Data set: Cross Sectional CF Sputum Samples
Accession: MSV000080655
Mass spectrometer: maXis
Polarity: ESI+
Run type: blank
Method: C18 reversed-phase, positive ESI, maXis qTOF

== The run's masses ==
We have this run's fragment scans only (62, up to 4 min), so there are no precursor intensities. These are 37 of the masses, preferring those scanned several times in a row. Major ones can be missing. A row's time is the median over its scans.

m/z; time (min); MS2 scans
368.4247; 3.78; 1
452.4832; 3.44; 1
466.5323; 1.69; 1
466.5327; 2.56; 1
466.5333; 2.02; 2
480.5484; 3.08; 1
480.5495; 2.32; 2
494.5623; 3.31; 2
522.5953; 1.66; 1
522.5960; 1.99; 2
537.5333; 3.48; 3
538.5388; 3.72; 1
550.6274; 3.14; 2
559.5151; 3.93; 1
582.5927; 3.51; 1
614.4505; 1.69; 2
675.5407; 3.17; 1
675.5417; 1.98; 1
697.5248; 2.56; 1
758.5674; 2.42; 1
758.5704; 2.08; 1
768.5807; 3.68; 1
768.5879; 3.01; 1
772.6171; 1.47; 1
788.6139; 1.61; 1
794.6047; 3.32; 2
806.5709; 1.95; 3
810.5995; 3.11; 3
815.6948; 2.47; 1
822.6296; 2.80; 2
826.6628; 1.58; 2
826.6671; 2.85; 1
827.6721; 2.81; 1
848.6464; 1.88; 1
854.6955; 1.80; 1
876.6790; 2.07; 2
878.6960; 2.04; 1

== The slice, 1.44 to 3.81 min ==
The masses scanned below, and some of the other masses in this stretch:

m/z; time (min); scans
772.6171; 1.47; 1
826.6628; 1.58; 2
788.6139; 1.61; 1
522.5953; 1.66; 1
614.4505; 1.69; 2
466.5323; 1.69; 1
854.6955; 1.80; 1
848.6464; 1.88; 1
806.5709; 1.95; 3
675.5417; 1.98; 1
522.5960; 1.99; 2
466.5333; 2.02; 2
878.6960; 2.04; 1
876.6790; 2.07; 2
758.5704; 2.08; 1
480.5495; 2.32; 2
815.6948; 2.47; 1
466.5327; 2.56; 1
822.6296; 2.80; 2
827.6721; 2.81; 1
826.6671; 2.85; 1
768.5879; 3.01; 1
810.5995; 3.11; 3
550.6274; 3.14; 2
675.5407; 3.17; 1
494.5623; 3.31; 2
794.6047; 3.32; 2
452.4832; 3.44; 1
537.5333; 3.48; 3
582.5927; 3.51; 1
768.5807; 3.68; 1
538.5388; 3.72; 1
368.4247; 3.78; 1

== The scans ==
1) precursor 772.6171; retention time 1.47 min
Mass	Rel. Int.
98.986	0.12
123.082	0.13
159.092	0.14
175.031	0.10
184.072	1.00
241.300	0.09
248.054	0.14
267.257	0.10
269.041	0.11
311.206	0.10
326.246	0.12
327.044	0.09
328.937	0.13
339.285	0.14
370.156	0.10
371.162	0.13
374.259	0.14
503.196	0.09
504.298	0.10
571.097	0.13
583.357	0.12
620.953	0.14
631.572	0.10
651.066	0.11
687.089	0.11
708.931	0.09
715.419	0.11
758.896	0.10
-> ether phosphatidylcholine; PC O-36:2; C44H86NO7P; [M+H]+. Sum composition; the individual chains are not resolved.
Peak formulas, by exact mass: 184.072 = C5H15NO4P+

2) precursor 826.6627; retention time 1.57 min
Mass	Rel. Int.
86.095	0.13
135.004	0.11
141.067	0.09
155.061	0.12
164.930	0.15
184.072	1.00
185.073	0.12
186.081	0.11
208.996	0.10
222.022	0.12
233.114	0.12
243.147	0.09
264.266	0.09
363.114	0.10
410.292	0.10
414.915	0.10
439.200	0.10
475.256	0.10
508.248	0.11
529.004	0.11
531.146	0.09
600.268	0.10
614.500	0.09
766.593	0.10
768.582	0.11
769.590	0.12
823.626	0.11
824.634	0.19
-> [M+H]+ of PC O-40:3, C48H92NO7P (rule-based lipid annotation).
Peak formulas, by exact mass: 141.067 = C4H14O3P+; 184.072 = C5H15NO4P+

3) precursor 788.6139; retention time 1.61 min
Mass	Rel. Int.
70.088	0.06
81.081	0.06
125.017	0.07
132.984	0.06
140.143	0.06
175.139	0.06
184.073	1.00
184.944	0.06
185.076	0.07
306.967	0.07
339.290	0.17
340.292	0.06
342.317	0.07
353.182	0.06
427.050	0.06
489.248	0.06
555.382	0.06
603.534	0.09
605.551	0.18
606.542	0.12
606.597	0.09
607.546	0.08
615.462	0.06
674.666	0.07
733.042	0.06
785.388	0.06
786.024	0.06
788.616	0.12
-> [M+H]+ of PC 36:1, C44H86NO8P (rule-based lipid annotation). Only the total of carbons and double bonds is known.
Peak formulas, by exact mass: 140.143 = C9H18N+; 184.073 = C5H15NO4P+; 339.290 = C21H39O3+; 342.317 = C24H40N+; 603.534 = C39H71O4+; 605.551 = C39H73O4+ (C5H14NO4P lost); 606.542 = C38H72NO4+ (C6H15O4P lost); 606.597 = C43H76N+; 788.616 = C44H87NO8P+ (precursor)

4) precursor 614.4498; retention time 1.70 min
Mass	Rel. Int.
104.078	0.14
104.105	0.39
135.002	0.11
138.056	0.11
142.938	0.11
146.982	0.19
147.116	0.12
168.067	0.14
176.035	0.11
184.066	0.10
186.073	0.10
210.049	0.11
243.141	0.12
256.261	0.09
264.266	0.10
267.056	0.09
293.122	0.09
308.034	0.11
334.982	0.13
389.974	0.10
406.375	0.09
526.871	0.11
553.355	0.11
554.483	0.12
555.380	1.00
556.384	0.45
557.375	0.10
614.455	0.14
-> Tentatively the lipid LPC O-24:1 (C32H66NO6P, [M+Na]+). Estimated probability 0.57.
Peak formulas, by exact mass: 146.982 = C2H5NaO4P+; 147.116 = C11H15+; 210.049 = C4H14NNaO5P+; 264.266 = C16H35NNa+; 555.380 = C29H57NaO6P+ (C3H9N lost); 614.455 = C32H66NNaO6P+ (precursor)

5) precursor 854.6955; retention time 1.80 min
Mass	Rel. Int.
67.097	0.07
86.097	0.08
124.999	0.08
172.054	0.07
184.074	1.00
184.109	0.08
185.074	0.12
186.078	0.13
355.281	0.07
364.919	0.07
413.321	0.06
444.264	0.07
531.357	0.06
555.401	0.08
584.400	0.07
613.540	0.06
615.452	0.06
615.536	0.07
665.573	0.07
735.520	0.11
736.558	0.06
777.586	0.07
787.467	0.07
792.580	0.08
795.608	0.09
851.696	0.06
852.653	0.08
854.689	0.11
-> [M+H]+ of PC O-42:3, C50H96NO7P (rule-based lipid annotation). Sum composition; the individual chains are not resolved.
Peak formulas, by exact mass: 86.097 = C5H12N+; 124.999 = C2H6O4P+; 184.074 = C5H15NO4P+; 184.109 = C6H19NO3P+; 413.321 = C31H41+; 615.536 = C40H71O4+; 854.689 = C50H97NO7P+ (precursor)

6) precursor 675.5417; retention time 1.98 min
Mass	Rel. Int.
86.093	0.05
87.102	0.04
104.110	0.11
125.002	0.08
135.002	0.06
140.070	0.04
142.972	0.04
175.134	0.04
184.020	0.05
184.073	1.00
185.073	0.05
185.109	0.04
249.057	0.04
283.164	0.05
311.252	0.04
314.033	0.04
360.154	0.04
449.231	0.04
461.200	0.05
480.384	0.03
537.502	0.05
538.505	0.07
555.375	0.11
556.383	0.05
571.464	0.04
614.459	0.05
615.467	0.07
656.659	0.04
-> Fragments are those of a sphingomyelin. Mass fits SM 32:1;O2, C37H75N2O6P, as [M+H]+.
Peak formulas, by exact mass: 140.070 = C7H10NO2+; 184.073 = C5H15NO4P+; 537.502 = C33H65N2O3+ (C4H11O3P lost)

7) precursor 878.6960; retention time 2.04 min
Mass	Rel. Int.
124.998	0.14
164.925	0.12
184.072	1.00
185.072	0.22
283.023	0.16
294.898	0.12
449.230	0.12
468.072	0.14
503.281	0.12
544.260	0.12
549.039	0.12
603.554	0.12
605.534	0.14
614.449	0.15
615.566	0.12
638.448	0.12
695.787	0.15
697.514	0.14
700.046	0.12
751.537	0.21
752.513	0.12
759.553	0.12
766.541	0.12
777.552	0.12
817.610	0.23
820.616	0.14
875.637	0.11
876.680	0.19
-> Lipid: PC O-44:5 (C52H96NO7P, [M+H]+). Only the total of carbons and double bonds is known.
Peak formulas, by exact mass: 184.072 = C5H15NO4P+; 697.514 = C40H74O7P+ (C12H23N lost); 820.616 = C48H87NO7P+ (C4H10 lost)

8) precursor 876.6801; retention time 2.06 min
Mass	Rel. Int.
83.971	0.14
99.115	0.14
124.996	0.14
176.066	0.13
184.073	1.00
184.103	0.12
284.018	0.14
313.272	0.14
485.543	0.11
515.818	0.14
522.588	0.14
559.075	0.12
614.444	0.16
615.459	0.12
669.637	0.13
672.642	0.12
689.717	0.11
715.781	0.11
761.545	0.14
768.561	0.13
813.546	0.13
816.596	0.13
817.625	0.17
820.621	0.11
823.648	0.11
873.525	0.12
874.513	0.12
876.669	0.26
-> Lipid: PC O-44:6 (C52H94NO7P, [M+H]+). Only the total of carbons and double bonds is known.
Peak formulas, by exact mass: 184.073 = C5H15NO4P+; 313.272 = C19H37O3+; 761.545 = C45H78O7P+ (C7H17N lost); 820.621 = C48H87NO7P+ (C4H8 lost); 823.648 = C48H90NO7P+•

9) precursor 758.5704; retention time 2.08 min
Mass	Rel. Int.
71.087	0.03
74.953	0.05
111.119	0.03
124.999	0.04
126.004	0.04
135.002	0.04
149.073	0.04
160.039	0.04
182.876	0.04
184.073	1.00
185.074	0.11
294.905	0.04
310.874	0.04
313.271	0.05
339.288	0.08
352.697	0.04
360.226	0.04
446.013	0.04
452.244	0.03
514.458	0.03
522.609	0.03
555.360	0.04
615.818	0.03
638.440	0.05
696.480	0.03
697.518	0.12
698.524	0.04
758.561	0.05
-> Level 3: PC 34:2 | C42H80NO8P | [M+H]+. Sum composition; the individual chains are not resolved.
Peak formulas, by exact mass: 184.073 = C5H15NO4P+; 339.288 = C21H39O3+; 697.518 = C40H74O7P+ (C2H7NO lost); 758.561 = C42H81NO8P+ (precursor)

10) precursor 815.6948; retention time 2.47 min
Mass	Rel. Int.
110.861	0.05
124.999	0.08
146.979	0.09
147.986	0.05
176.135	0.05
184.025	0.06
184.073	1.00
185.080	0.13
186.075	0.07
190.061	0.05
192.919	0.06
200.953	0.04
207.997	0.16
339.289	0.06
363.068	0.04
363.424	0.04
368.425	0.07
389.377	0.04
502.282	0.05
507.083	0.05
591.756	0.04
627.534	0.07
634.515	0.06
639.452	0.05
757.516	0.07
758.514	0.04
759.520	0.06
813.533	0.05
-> C47H96N2O6P+; most likely C47H95N2O6P as [M+H]+. No structure assigned. Estimated probability 0.74.
Peak formulas, by exact mass: 184.073 = C5H15NO4P+; 339.289 = C21H39O3+; 368.425 = C25H54N+; 389.377 = C27H49O+; 634.515 = C35H73NO6P+ (C12H23N lost)

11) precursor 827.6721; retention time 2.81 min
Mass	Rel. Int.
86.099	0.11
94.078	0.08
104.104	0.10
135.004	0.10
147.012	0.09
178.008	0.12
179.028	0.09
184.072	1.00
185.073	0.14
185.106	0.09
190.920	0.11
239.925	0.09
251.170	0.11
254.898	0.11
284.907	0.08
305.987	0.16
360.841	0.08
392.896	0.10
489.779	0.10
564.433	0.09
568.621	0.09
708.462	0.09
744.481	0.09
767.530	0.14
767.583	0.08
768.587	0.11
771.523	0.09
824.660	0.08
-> Best ion formula, uncertain: C48H93NO7P+. The selected precursor is its M+1 isotope peak.

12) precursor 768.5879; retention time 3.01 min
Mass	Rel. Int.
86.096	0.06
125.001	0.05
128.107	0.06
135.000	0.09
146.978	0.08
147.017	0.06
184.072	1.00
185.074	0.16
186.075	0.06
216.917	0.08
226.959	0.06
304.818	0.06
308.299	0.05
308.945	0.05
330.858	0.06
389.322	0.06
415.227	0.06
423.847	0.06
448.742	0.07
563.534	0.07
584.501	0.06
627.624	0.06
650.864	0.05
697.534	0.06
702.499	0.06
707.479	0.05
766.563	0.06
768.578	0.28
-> Composition C44H83NO7P+; not identified further. Estimated probability 0.97. Likely class: Glycerophospholipids.
Peak formulas, by exact mass: 86.096 = C5H12N+; 128.107 = C7H14NO+; 389.322 = C29H41+; 584.501 = C38H66NO3+; 697.534 = C44H74O4P+

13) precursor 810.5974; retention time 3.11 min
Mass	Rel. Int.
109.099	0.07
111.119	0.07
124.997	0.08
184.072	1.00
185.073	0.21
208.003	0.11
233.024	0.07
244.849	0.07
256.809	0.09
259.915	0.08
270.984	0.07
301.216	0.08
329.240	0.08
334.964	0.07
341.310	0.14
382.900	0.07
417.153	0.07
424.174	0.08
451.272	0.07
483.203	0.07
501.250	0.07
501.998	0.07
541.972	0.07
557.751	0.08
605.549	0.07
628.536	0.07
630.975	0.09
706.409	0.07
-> Lipid: PC 38:4 (C46H84NO8P, [M+H]+). Only the total of carbons and double bonds is known.
Peak formulas, by exact mass: 184.072 = C5H15NO4P+; 301.216 = C20H29O2+; 341.310 = C24H39N+•; 605.549 = C39H73O4+

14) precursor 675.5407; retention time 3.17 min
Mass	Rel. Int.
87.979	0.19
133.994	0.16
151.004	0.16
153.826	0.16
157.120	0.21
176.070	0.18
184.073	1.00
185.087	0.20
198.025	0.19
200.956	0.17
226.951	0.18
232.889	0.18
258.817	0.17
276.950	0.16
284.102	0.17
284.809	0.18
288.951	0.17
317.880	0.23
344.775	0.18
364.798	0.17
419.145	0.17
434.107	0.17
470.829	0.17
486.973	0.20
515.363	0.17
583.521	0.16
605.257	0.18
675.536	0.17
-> Level 3: SM 32:1;O2 | C37H75N2O6P | [M+H]+.
Peak formulas, by exact mass: 176.070 = C10H10NO2+; 184.073 = C5H15NO4P+; 583.521 = C36H72O3P+ (CH4N2O3 lost); 675.536 = C37H76N2O6P+ (precursor)

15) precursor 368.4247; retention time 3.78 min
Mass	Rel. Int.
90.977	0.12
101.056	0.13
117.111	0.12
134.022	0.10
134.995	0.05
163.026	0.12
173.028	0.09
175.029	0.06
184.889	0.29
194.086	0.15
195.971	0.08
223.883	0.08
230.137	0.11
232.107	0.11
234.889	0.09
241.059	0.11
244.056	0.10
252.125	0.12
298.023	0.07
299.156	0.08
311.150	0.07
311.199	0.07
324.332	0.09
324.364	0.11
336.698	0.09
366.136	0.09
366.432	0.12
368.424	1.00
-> Best ion formula, uncertain: C25H54N+. Much of the strong signal is not assigned to this ion.

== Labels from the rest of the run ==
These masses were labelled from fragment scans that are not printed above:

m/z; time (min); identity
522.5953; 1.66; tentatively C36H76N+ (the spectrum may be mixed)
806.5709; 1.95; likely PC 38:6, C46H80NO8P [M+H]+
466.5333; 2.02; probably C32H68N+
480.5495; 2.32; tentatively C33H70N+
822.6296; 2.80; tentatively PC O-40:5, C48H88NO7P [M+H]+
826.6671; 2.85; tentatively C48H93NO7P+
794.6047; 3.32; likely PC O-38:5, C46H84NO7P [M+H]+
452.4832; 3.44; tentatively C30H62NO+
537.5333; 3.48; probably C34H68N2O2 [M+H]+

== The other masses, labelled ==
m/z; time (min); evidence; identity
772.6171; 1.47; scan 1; PC O-36:2, C44H86NO7P [M+H]+
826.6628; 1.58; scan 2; PC O-40:3, C48H92NO7P [M+H]+
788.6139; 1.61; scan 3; PC 36:1, C44H86NO8P [M+H]+
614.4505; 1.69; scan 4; tentatively LPC O-24:1, C32H66NO6P [M+Na]+
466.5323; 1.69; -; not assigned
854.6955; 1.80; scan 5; PC O-42:3, C50H96NO7P [M+H]+
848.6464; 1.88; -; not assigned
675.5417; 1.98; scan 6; SM 32:1;O2, C37H75N2O6P [M+H]+
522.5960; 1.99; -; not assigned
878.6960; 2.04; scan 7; PC O-44:5, C52H96NO7P [M+H]+
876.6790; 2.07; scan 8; PC O-44:6, C52H94NO7P [M+H]+
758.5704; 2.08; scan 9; PC 34:2, C42H80NO8P [M+H]+
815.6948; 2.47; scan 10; probably C47H95N2O6P [M+H]+
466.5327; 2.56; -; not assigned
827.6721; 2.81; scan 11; perhaps an isotope peak of C48H93NO7P+
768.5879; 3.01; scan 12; C44H83NO7P+
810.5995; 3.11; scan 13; PC 38:4, C46H84NO8P [M+H]+
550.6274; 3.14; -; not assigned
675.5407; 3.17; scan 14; SM 32:1;O2, C37H75N2O6P [M+H]+
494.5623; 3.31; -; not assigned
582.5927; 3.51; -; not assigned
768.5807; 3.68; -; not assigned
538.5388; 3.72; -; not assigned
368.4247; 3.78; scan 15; tentatively C25H54N+ (the spectrum may be mixed)